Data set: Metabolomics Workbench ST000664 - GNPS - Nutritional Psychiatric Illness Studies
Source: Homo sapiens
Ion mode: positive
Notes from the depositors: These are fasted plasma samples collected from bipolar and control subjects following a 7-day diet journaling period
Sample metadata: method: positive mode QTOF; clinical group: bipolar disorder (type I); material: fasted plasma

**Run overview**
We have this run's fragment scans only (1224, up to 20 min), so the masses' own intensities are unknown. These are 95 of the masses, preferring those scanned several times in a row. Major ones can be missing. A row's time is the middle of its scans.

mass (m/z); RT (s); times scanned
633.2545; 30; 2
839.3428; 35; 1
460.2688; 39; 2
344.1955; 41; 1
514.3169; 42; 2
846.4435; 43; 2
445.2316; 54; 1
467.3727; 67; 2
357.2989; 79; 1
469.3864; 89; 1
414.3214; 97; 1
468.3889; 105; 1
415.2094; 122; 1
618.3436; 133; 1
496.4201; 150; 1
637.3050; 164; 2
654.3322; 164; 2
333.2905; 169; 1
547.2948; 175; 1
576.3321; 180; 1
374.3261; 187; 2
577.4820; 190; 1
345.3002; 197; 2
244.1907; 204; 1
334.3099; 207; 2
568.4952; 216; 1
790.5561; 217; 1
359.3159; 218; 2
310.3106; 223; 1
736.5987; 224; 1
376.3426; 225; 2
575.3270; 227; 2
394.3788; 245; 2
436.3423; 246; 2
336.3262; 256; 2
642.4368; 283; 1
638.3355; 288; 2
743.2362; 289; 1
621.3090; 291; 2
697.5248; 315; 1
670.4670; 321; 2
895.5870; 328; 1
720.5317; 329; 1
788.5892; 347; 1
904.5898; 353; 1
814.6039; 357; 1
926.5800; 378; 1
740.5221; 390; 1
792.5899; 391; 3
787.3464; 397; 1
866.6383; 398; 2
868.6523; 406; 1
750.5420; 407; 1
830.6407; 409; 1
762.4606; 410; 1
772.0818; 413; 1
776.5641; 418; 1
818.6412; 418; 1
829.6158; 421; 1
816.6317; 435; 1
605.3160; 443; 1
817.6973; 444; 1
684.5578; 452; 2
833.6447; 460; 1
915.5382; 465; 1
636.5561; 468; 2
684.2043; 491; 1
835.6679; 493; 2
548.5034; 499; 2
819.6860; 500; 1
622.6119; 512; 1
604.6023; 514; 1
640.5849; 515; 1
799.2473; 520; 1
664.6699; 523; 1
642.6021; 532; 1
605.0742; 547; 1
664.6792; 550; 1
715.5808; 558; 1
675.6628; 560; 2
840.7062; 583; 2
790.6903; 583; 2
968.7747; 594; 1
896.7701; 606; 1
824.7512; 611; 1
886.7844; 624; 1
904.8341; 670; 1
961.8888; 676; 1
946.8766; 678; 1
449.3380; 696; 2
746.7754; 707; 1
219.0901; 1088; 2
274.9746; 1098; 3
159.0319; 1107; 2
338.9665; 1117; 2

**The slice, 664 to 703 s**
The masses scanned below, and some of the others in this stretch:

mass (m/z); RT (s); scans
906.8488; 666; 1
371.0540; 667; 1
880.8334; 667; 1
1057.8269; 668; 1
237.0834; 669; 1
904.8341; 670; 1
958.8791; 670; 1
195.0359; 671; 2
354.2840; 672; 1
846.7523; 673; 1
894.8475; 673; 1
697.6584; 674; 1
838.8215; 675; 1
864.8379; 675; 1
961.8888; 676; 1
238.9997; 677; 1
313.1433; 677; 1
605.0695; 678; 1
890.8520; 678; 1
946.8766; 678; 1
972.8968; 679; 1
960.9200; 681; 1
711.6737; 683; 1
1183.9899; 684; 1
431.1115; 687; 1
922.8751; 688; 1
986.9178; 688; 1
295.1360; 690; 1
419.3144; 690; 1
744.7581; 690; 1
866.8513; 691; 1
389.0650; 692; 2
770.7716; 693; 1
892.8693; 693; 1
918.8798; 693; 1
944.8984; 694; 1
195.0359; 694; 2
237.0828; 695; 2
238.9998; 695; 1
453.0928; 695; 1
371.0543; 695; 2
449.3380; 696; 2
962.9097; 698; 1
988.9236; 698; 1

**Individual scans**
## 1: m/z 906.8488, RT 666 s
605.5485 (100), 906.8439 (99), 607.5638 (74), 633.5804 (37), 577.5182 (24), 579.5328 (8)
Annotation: triacylglycerol; TG 54:1; C57H108O6; [M+NH4]+.
Fragment ions: 577.5182: C37H69O4+; 579.5328: C37H71O4+; 605.5485: C39H73O4+; 607.5638: C39H75O4+; 633.5804: C41H77O4+; 906.8439: C57H112NO6+ precursor

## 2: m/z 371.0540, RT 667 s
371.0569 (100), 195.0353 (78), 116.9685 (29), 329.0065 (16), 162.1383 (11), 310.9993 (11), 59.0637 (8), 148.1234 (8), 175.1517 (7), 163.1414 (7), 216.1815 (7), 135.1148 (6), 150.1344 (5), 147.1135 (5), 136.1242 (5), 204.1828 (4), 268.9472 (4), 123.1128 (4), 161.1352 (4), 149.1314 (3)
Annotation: Reads as metal adduct ion. This scan alone may not settle the call. Confidence 0.76.

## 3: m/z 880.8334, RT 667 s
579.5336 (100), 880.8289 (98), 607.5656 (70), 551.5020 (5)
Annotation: Lipid: TG 52:0 (C55H106O6, [M+NH4]+).
Fragment ions: 551.5020: C35H67O4+; 579.5336: C37H71O4+; 607.5656: C39H75O4+; 880.8289: C55H110NO6+ precursor

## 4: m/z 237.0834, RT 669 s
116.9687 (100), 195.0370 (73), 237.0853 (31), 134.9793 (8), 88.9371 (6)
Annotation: Reads as inorganic or metal-containing ion. Confidence 0.93.

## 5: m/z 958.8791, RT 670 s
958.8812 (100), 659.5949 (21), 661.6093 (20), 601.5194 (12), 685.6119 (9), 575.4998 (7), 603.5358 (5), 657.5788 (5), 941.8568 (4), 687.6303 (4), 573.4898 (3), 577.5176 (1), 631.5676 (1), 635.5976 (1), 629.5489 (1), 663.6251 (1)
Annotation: Level 3: TG 58:3 | C61H112O6 | [M+NH4]+.
Fragment ions: 573.4898: C37H65O4+; 577.5176: C37H69O4+; 601.5194: C39H69O4+; 603.5358: C39H71O4+; 629.5489: C41H73O4+; 631.5676: C41H75O4+; 635.5976: C41H79O4+; 659.5949: C43H79O4+; 685.6119: C45H81O4+; 687.6303: C45H83O4+; 941.8568: C61H113O6+ (NH3 lost); 958.8812: C61H116NO6+ precursor

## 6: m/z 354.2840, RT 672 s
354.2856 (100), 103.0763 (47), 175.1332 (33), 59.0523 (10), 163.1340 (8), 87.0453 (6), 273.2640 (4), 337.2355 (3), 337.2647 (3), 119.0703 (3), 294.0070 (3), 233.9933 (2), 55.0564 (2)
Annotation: Small ions: 163.1340 C8H19O3+, 119.0703 C5H11O3+, 103.0763 C5H11O2+.

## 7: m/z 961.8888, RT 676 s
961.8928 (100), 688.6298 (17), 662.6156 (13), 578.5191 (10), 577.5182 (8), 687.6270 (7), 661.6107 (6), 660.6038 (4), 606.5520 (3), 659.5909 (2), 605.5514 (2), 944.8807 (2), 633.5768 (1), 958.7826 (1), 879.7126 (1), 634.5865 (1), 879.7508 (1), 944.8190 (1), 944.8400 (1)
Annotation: Ion formula probably C60H117N2O6+. Another ion of the same compound would help confirm this. Confidence 0.61.
Fragment ions: 578.5191: C36H68NO4+; 633.5768: C36H77N2O6+; 659.5909: C38H79N2O6+; 961.8928: C60H117N2O6+ precursor

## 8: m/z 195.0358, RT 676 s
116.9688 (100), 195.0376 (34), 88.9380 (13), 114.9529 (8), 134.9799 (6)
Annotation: Reads as inorganic or metal-containing ion. Confidence 0.80.

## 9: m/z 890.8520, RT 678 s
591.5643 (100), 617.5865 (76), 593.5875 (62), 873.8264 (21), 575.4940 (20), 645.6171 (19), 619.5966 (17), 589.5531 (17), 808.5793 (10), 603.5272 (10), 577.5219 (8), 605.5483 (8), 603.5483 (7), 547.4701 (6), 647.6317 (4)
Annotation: Ion formula probably C57H112NO5+. Another ion of the same compound would help confirm this. Confidence 0.58.
Fragment ions: 577.5219: C37H69O4+; 593.5875: C39H77O3+; 605.5483: C39H73O4+; 617.5865: C41H77O3+; 645.6171: C43H81O3+; 647.6317: C43H83O3+; 873.8264: C57H109O5+ (NH3 lost)

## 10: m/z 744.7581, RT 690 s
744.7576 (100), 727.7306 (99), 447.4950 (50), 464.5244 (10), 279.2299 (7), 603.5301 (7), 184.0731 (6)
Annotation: C50H98NO2+; most likely C50H94O2 as [M+NH4]+. No structure assigned. Confidence 0.80.
Structure candidates for C50H94O2 [M+NH4]+, most likely first: dotriacontyl (9Z,12Z,15Z)-octadeca-9,12,15-trienoate, CCC=CCC=CCC=CCCCCCCCC(=O)OCCCCCCCCCCCCCCCCCCCCCCCCCCCCCCCC 28%; CCC=CCC=CCC=CCCCCCCCC(=O)OCCCCCCCCCCCCCCCCCCCCCCCCCCCCC(C)CC 8%; CCC=CCC=CCC=CCCCCCCCC(=O)OCCCCCCCCCCCCCCCCCCCCCCCCCCCCCC(C)C 7%; not listed 57%
Fragment ions: 447.4950: C32H63+; 727.7306: C50H95O2+ (NH3 lost); 744.7576: C50H98NO2+ precursor

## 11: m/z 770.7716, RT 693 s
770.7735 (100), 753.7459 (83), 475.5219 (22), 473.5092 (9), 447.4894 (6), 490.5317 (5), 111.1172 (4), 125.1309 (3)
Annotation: Losses from the precursor: NH3 to 753.7459. Small ions: 111.1172 C8H15+.

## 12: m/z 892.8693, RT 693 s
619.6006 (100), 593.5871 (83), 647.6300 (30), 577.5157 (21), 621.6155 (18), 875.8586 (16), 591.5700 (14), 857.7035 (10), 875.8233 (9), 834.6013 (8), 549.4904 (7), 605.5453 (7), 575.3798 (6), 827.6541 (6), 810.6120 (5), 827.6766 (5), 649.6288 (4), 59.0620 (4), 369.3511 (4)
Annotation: C57H114NO5+; most likely C57H110O5 as [M+NH4]+. No structure assigned. This scan alone may not settle the call. Confidence 0.74.
Fragment ions: 369.3511: C27H45+; 591.5700: C39H75O3+; 593.5871: C39H77O3+; 619.6006: C41H79O3+

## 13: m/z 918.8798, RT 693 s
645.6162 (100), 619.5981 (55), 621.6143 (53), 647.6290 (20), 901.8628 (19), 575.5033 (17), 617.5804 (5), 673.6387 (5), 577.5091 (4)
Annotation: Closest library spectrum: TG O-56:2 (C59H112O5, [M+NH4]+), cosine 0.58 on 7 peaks; too weak to name it.

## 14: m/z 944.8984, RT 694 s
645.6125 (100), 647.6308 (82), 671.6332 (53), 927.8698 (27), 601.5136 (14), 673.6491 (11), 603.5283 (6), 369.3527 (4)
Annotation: Ion formula probably C61H118NO5+. Another ion of the same compound would help confirm this.

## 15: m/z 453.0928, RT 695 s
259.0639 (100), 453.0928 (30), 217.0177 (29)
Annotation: Formula candidates: C17H22N2NaO9S+ 0.10.

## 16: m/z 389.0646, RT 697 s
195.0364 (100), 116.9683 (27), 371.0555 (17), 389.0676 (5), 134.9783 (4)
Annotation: Possibly a dimer of the ion at 195.0364. Losses from the precursor: H2O to 371.0555.

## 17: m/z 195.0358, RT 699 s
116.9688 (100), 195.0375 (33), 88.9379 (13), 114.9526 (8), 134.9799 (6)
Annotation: Reads as inorganic or metal-containing ion. Confidence 0.80.

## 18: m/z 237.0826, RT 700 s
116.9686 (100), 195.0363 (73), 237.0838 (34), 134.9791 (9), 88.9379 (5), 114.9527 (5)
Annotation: Reads as inorganic or metal-containing ion. Confidence 0.93.

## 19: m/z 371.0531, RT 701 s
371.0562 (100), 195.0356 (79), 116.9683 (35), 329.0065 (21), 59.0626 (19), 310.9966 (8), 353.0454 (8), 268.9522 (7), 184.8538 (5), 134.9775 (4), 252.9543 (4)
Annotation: Reads as metal adduct ion. Confidence 0.78.

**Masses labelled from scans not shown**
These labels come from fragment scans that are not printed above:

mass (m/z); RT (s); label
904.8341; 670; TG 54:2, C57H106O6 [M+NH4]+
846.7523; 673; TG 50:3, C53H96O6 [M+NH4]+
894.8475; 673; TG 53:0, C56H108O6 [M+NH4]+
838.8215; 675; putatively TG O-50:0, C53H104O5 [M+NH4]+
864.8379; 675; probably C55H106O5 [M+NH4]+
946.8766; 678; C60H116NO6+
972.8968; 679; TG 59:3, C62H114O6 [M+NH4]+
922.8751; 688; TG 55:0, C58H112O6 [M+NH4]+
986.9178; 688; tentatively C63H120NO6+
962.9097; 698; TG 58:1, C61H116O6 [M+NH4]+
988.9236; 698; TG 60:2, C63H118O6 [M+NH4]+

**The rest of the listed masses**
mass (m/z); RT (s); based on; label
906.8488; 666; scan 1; TG 54:1, C57H108O6 [M+NH4]+
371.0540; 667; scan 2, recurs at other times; probably a metal adduct ion (perhaps background, or a peak's tail)
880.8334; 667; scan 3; TG 52:0, C55H106O6 [M+NH4]+
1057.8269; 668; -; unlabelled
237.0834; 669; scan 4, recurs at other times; probably an inorganic or metal-containing ion (perhaps background, or a peak's tail)
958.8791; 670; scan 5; TG 58:3, C61H112O6 [M+NH4]+
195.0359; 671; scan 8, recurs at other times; probably an inorganic or metal-containing ion (perhaps background, or a peak's tail)
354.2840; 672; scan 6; unlabelled
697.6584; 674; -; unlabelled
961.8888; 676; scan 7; tentatively C60H117N2O6+
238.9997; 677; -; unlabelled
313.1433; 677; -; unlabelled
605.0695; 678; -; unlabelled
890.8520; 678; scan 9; tentatively C57H112NO5+
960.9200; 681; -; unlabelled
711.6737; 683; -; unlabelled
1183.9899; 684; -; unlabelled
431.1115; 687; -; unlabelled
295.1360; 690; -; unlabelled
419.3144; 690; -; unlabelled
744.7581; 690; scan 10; probably C50H94O2 [M+NH4]+
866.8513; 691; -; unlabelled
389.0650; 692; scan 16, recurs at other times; unlabelled (perhaps background, or a peak's tail)
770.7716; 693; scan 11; unlabelled
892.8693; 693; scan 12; probably C57H110O5 [M+NH4]+
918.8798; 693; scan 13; unlabelled
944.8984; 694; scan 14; tentatively C61H118NO5+
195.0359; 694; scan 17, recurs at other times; probably an inorganic or metal-containing ion (perhaps background, or a peak's tail)
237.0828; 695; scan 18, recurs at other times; probably an inorganic or metal-containing ion (perhaps background, or a peak's tail)
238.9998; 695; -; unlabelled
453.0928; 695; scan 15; unlabelled
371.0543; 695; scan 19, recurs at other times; probably a metal adduct ion (perhaps background, or a peak's tail)
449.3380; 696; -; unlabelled